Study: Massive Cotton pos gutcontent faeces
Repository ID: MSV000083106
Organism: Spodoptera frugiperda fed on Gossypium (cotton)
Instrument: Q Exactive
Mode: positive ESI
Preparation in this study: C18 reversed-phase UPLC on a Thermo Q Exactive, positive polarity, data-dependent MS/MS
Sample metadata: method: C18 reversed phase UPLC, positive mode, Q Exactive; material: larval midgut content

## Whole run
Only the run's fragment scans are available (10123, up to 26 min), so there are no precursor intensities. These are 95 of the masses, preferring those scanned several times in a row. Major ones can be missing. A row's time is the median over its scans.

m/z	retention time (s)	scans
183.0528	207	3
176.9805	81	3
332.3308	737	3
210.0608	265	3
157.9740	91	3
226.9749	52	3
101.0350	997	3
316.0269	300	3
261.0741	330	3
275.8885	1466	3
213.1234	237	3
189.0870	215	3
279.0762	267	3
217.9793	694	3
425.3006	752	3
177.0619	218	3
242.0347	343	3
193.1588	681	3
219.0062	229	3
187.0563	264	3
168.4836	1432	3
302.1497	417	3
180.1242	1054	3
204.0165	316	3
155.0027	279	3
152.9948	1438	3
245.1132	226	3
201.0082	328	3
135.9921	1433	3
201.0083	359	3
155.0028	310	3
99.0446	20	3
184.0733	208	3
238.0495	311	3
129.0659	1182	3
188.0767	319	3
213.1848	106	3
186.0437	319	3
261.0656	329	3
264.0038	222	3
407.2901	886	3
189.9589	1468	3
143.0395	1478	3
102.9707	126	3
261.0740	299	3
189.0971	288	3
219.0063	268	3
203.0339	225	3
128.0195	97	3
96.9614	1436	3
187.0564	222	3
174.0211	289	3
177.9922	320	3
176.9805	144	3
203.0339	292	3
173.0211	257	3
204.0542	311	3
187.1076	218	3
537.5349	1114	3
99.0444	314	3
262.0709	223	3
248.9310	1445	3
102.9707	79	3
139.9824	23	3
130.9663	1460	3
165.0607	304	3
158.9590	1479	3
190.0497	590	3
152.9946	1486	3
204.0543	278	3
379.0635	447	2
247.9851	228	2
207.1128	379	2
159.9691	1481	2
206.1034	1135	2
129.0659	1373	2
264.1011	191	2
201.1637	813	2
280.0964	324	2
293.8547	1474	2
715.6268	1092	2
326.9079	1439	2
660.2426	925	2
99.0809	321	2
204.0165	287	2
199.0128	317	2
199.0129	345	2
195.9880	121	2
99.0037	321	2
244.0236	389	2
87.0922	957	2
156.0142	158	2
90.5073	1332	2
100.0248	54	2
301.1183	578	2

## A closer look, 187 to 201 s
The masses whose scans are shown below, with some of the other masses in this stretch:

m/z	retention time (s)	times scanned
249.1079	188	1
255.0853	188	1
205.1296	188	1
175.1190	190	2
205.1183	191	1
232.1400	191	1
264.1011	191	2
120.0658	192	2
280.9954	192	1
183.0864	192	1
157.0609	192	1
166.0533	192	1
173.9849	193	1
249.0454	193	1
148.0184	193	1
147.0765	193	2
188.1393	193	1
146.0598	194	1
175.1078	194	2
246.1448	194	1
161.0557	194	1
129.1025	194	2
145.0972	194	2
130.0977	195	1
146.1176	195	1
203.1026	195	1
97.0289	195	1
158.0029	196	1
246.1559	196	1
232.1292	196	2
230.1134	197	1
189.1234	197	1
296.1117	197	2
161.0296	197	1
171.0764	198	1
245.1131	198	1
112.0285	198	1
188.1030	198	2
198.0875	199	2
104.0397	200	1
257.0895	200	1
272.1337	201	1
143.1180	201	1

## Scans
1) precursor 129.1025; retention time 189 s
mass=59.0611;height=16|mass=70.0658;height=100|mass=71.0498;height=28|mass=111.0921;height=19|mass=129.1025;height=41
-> Likely formula C6H12N2O ([M+H]+, ion C6H13N2O+). Confidence 0.76.
Peak assignments:
- 59.0611 C2H7N2+ (C4H6O lost)
- 70.0658 C4H8N+ (C2H5NO lost)
- 71.0498 C4H7O+ (C2H6N2 lost)
- 111.0921 C6H11N2+ (H2O lost)
- 129.1025 C6H13N2O+ precursor

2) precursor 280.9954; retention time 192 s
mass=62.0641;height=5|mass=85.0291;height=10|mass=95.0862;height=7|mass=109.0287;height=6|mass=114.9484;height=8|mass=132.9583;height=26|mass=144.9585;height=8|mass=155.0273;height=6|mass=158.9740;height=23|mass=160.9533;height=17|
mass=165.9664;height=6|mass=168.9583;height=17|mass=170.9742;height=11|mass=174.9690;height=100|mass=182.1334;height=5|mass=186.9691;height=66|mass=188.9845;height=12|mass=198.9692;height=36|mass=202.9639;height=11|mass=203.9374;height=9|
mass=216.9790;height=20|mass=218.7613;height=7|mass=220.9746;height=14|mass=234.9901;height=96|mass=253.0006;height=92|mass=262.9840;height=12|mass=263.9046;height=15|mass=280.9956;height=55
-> Reads as inorganic or metal-containing ion. Confidence 0.80.

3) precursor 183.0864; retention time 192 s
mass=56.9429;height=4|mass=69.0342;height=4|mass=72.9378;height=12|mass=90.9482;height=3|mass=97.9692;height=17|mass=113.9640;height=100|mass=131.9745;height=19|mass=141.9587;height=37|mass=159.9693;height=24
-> The ion is C6H15O6+. Some main peaks are unassigned, so the spectrum may be mixed.

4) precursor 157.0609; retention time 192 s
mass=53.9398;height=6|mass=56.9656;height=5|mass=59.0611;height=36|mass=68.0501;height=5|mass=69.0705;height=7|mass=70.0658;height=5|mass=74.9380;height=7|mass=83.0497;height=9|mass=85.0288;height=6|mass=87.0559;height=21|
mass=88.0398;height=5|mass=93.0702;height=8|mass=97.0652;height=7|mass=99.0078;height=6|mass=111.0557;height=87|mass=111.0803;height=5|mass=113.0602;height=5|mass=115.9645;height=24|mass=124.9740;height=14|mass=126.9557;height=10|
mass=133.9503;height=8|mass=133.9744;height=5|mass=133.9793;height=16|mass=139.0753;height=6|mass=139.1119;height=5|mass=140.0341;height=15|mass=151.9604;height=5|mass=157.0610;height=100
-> [M+H]+ of C6H8N2O3, probably 2-methyl-6-oxo-4,5-dihydro-1H-pyrimidine-4-carboxylic acid, CC1=NC(C(=O)O)CC(=O)N1. Confidence 0.74.
Possible structures for C6H8N2O3 [M+H]+ (probability):
- 2-methyl-6-oxo-4,5-dihydro-1H-pyrimidine-4-carboxylic acid, CC1=NC(C(=O)O)CC(=O)N1: 74%
- not listed: 26%
Peak assignments:
- 59.0611 C2H7N2+ (C4H2O3 lost)
- 68.0501 C4H6N+ (C2H3NO3 lost)
- 69.0705 C5H9+ (CN2O3 lost)
- 70.0658 C4H8N+ (C2HNO3 lost)
- 83.0497 C5H7O+ (CH2N2O2 lost)
- 85.0288 C4H5O2+ (C2H4N2O lost)
- 87.0559 C3H7N2O+ (C3H2O2 lost)
- 88.0398 C3H6NO2+ (C3H3NO lost)
- 99.0078 C4H3O3+ (C2H6N2 lost)
- 111.0557 C5H7N2O+ (CH2O2 lost)
- 140.0341 C6H6NO3+ (NH3 lost)
- 157.0610 C6H9N2O3+ precursor

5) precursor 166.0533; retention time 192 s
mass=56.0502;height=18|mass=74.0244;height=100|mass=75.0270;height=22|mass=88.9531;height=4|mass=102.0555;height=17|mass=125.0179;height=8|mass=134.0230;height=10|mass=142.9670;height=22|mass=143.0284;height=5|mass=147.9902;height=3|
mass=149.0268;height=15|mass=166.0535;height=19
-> [M+H]+ of Methionine sulfoxide (C5H11NO3S); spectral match. C(=O)(O)C(N)CCS(C)=O.
Peak assignments:
- 56.0502 C3H6N+
- 74.0244 C2H4NO2+ (C3H8OS lost)
- 102.0555 C4H8NO2+ (CH4OS lost)
- 149.0268 C5H9O3S+ (NH3 lost)
- 166.0535 C5H12NO3S+ precursor

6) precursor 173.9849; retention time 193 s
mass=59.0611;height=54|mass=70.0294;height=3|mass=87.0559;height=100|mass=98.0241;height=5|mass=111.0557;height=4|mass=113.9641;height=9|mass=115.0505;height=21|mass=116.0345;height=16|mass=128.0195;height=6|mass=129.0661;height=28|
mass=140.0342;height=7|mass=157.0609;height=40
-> Reads as inorganic or metal-containing ion. A better scan would help confirm this. Confidence 0.73.

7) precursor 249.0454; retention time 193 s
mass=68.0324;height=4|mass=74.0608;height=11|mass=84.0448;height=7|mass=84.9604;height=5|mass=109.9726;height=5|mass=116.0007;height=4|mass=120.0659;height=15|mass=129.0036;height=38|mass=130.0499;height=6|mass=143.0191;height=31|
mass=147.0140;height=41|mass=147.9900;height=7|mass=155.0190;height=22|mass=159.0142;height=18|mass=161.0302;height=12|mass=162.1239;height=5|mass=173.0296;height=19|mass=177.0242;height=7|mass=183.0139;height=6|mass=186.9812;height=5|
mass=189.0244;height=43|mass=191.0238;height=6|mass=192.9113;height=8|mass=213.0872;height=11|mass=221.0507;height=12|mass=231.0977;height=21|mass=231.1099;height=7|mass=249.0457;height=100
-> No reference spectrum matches. Formula: undetermined. Losses from the precursor: CO to 221.0507, C2H4O2 to 189.0244.

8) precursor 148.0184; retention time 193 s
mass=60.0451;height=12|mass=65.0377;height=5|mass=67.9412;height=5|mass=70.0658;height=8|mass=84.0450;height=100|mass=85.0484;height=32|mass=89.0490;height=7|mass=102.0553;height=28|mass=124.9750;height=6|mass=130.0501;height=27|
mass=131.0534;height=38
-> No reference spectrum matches. Formula: undetermined. Fragments with one fitting formula: 84.0450 C4H6NO+, 60.0451 C2H6NO+. Commonly read as 84.0450 (glutamate or glutamine fragment), though other structures fit.

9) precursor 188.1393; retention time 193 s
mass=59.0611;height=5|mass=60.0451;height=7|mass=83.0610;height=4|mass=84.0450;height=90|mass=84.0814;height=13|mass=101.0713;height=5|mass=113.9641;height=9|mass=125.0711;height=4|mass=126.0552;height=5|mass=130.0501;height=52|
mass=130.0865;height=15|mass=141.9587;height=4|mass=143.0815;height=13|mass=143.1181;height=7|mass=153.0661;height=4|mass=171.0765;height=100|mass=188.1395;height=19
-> Likely formula C8H17N3O2 ([M+H]+, ion C8H18N3O2+).

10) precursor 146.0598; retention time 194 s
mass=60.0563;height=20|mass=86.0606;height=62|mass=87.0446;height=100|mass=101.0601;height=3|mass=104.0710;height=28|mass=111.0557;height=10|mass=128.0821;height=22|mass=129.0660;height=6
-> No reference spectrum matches. Formula: undetermined. Fragments with one fitting formula: 87.0446 C4H7O2+.

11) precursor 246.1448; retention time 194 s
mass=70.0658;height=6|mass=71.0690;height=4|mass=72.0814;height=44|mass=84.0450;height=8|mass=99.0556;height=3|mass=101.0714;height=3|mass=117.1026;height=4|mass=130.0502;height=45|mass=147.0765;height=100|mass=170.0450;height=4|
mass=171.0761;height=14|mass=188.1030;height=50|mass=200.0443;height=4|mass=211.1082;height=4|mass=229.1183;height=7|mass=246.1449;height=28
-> Likely formula C10H19N3O4 ([M+H]+, ion C10H20N3O4+). Confidence 0.96.
Possible structures for C10H19N3O4 [M+H]+ (probability):
- H-Val-Gln-OH, CC(C)C(N)C(=O)NC(CCC(N)=O)C(=O)O: 61%
- not listed: 39%
Peak assignments:
- 70.0658 C4H8N+
- 72.0814 C4H10N+
- 84.0450 C4H6NO+
- 130.0502 C5H8NO3+
- 147.0765 C5H11N2O3+ (C5H9NO lost)
- 171.0761 C7H11N2O3+ (C3H9NO lost)
- 188.1030 C7H14N3O3+ (C3H6O lost)
- 229.1183 C10H17N2O4+ (NH3 lost)
- 246.1449 C10H20N3O4+ precursor

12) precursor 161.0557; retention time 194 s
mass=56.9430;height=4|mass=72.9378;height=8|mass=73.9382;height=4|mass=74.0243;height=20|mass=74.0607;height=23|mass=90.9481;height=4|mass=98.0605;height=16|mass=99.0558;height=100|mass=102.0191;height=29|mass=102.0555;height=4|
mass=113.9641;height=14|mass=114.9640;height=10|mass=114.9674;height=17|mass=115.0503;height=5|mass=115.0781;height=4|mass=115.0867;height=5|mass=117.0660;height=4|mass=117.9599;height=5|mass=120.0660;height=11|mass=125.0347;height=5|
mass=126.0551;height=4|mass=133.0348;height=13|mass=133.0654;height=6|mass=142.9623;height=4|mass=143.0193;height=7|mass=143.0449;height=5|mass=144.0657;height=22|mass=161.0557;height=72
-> Ion formula probably C5H9N2O4+. Confidence 0.81.
Peak assignments:
- 74.0243 C2H4NO2+ (C3H5NO2 lost)
- 74.0607 C3H8NO+ (C2HNO3 lost)
- 99.0558 C4H7N2O+ (CH2O3 lost)
- 102.0191 C3H4NO3+ (C2H5NO lost)
- 115.0503 C4H7N2O2+ (CH2O2 lost)
- 125.0347 C5H5N2O2+ (2 H2O lost)
- 143.0449 C5H7N2O3+ (H2O lost)
- 161.0557 C5H9N2O4+ precursor

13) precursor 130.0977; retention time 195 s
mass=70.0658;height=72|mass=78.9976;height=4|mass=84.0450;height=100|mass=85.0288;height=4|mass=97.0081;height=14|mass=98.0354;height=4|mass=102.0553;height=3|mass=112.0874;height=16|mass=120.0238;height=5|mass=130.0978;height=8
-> The ion is C5H12N3O+. Confidence 0.97.
Peak assignments:
- 70.0658 C4H8N+ (CH4N2O lost)
- 84.0450 C4H6NO+ (CH6N2 lost)
- 112.0874 C5H10N3+ (H2O lost)
- 130.0978 C5H12N3O+ precursor

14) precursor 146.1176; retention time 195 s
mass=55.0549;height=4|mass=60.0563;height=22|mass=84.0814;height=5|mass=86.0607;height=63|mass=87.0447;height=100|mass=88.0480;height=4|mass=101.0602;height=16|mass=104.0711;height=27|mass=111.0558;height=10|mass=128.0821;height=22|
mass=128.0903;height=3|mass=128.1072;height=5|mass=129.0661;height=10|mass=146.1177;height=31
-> The ion is C7H16NO2+. Confidence 1.00.
Peak assignments:
- 55.0549 C4H7+ (C3H9NO2 lost)
- 84.0814 C5H10N+ (C2H6O2 lost)
- 86.0607 C4H8NO+ (C3H8O lost)
- 87.0447 C4H7O2+ (C3H9N lost)
- 101.0602 C5H9O2+ (C2H7N lost)
- 104.0711 C4H10NO2+ (C3H6 lost)
- 128.1072 C7H14NO+ (H2O lost)
- 146.1177 C7H16NO2+ precursor

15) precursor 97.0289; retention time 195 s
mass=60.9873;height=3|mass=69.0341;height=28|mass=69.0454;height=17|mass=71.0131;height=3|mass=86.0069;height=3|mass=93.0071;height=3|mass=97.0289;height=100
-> Likely formula C5H4O2 ([M+H]+, ion C5H5O2+). Confidence 0.84.
Possible structures for C5H4O2 [M+H]+ (probability):
- 4-Pyrone, O=c1ccocc1: 45%
- C#CC(=O)C=CO (in silico): 5%
- C=COC#CC=O (in silico): 3%
- not listed: 47%
Peak assignments:
- 69.0341 C4H5O+ (CO lost)
- 71.0131 C3H3O2+ (C2H2 lost)
- 97.0289 C5H5O2+ precursor

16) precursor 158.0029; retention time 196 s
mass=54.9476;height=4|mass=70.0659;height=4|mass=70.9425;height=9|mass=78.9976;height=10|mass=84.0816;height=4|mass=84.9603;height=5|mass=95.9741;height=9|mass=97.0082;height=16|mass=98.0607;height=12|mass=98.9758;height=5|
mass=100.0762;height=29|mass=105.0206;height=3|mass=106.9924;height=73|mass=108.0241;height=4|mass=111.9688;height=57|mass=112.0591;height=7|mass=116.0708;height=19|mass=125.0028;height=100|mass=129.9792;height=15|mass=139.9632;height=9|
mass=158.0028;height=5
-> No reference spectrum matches. Formula: undetermined.

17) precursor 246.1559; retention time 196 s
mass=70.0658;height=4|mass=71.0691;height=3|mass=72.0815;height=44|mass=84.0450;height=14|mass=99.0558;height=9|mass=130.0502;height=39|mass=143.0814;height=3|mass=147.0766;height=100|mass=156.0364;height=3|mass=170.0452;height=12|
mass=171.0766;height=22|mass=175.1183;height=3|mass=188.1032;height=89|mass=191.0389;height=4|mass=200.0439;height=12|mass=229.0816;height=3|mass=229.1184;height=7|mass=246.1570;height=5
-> Ion formula probably C9H20N5O3+. This spectrum alone may not be enough to confirm it. Confidence 0.54.
Peak assignments:
- 70.0658 C4H8N+
- 72.0815 C4H10N+
- 84.0450 C4H6NO+
- 99.0558 C4H7N2O+
- 130.0502 C5H8NO3+
- 147.0766 C5H11N2O3+ (C4H9N3 lost)
- 171.0766 C7H11N2O3+ (C2H9N3 lost)
- 188.1032 C7H14N3O3+ (C2H6N2 lost)
- 246.1570 C9H20N5O3+ precursor

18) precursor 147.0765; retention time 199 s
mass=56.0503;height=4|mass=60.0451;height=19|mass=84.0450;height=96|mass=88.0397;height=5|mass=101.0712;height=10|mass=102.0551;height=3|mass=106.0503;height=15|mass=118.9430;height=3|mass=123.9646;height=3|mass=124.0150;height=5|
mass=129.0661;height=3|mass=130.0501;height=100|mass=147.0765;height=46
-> Neutral formula C5H10N2O3 ([M+H]+); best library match Glutamine, SMILES NC(=O)CCC(N)C(=O)O.
Peak assignments:
- 56.0503 C3H6N+ (C2H5NO3 lost)
- 84.0450 C4H6NO+ (CH5NO2 lost)
- 101.0712 C4H9N2O+ (CH2O2 lost)
- 102.0551 C4H8NO2+ (CH3NO lost)
- 130.0501 C5H8NO3+ (NH3 lost)
- 147.0765 C5H11N2O3+ precursor

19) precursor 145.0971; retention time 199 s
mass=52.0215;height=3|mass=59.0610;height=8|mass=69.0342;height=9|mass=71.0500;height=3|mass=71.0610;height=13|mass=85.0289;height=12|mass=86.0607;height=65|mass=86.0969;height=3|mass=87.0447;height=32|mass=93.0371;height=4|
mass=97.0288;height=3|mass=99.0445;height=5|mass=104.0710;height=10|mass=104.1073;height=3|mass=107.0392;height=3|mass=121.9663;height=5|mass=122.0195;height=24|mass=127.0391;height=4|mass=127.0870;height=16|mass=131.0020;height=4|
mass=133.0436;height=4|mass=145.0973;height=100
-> Likely formula C6H12N2O2 ([M+H]+, ion C6H13N2O2+). Confidence 0.96.
Possible structures for C6H12N2O2 [M+H]+ (probability):
- CC(N)=NCCCC(=O)O (in silico): 12%
- not listed: 88%
Peak assignments:
- 59.0610 C2H7N2+ (C4H6O2 lost)
- 69.0342 C4H5O+ (C2H8N2O lost)
- 71.0500 C4H7O+ (C2H6N2O lost)
- 71.0610 C3H7N2+ (C3H6O2 lost)
- 85.0289 C4H5O2+ (C2H8N2 lost)
- 86.0607 C4H8NO+ (C2H5NO lost)
- 86.0969 C5H12N+ (CHNO2 lost)
- 87.0447 C4H7O2+ (C2H6N2 lost)
- 99.0445 C5H7O2+ (CH6N2 lost)
- 104.0710 C4H10NO2+ (C2H3N lost)
- 127.0870 C6H11N2O+ (H2O lost)
- 145.0973 C6H13N2O2+ precursor

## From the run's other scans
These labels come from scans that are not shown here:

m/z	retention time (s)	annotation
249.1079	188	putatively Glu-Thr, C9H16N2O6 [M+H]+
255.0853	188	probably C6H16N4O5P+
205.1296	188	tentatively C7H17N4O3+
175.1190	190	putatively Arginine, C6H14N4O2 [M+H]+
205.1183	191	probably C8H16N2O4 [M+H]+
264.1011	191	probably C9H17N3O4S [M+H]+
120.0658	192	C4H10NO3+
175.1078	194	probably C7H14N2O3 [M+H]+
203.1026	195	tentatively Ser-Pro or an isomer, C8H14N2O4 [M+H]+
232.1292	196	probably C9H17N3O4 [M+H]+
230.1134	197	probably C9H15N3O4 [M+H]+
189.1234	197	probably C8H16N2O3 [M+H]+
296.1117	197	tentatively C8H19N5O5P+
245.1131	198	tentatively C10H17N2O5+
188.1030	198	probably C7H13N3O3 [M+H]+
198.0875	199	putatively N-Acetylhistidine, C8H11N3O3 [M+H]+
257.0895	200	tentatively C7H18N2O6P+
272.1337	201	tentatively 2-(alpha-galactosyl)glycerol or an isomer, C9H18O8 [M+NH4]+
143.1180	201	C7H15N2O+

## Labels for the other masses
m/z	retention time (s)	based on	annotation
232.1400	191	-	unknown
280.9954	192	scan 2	probably an inorganic or metal-containing ion
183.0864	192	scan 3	probably C6H15O6+ (the spectrum may be mixed)
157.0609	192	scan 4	likely 2-methyl-6-oxo-4,5-dihydro-1H-pyrimidine-4-carboxylic acid, C6H8N2O3 [M+H]+
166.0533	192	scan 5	putatively Methionine sulfoxide, C5H11NO3S [M+H]+
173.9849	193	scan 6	probably an inorganic or metal-containing ion
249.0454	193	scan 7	unknown
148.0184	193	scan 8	unknown
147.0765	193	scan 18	putatively Glutamine, C5H10N2O3 [M+H]+
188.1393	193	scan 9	probably C8H17N3O2 [M+H]+
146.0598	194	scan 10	unknown
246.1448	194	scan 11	probably C10H19N3O4 [M+H]+
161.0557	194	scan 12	tentatively C5H9N2O4+
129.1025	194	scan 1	probably C6H12N2O [M+H]+
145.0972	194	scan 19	probably C6H12N2O2 [M+H]+
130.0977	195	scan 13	C5H12N3O+
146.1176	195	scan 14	C7H16NO2+
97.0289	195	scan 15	probably C5H4O2 [M+H]+
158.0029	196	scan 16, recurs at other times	unknown (perhaps background, or a peak's tail)
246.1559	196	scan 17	tentatively C9H20N5O3+
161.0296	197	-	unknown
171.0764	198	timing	probably [M+H-NH3]+ of the molecule that gives 188.1030 (C7H13N3O3)
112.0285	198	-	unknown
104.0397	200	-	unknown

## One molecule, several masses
- At 198 s, 2 masses probably come from one molecule, C7H13N3O3: 188.1030 [M+H]+ and 171.0764 [M+H-NH3]+.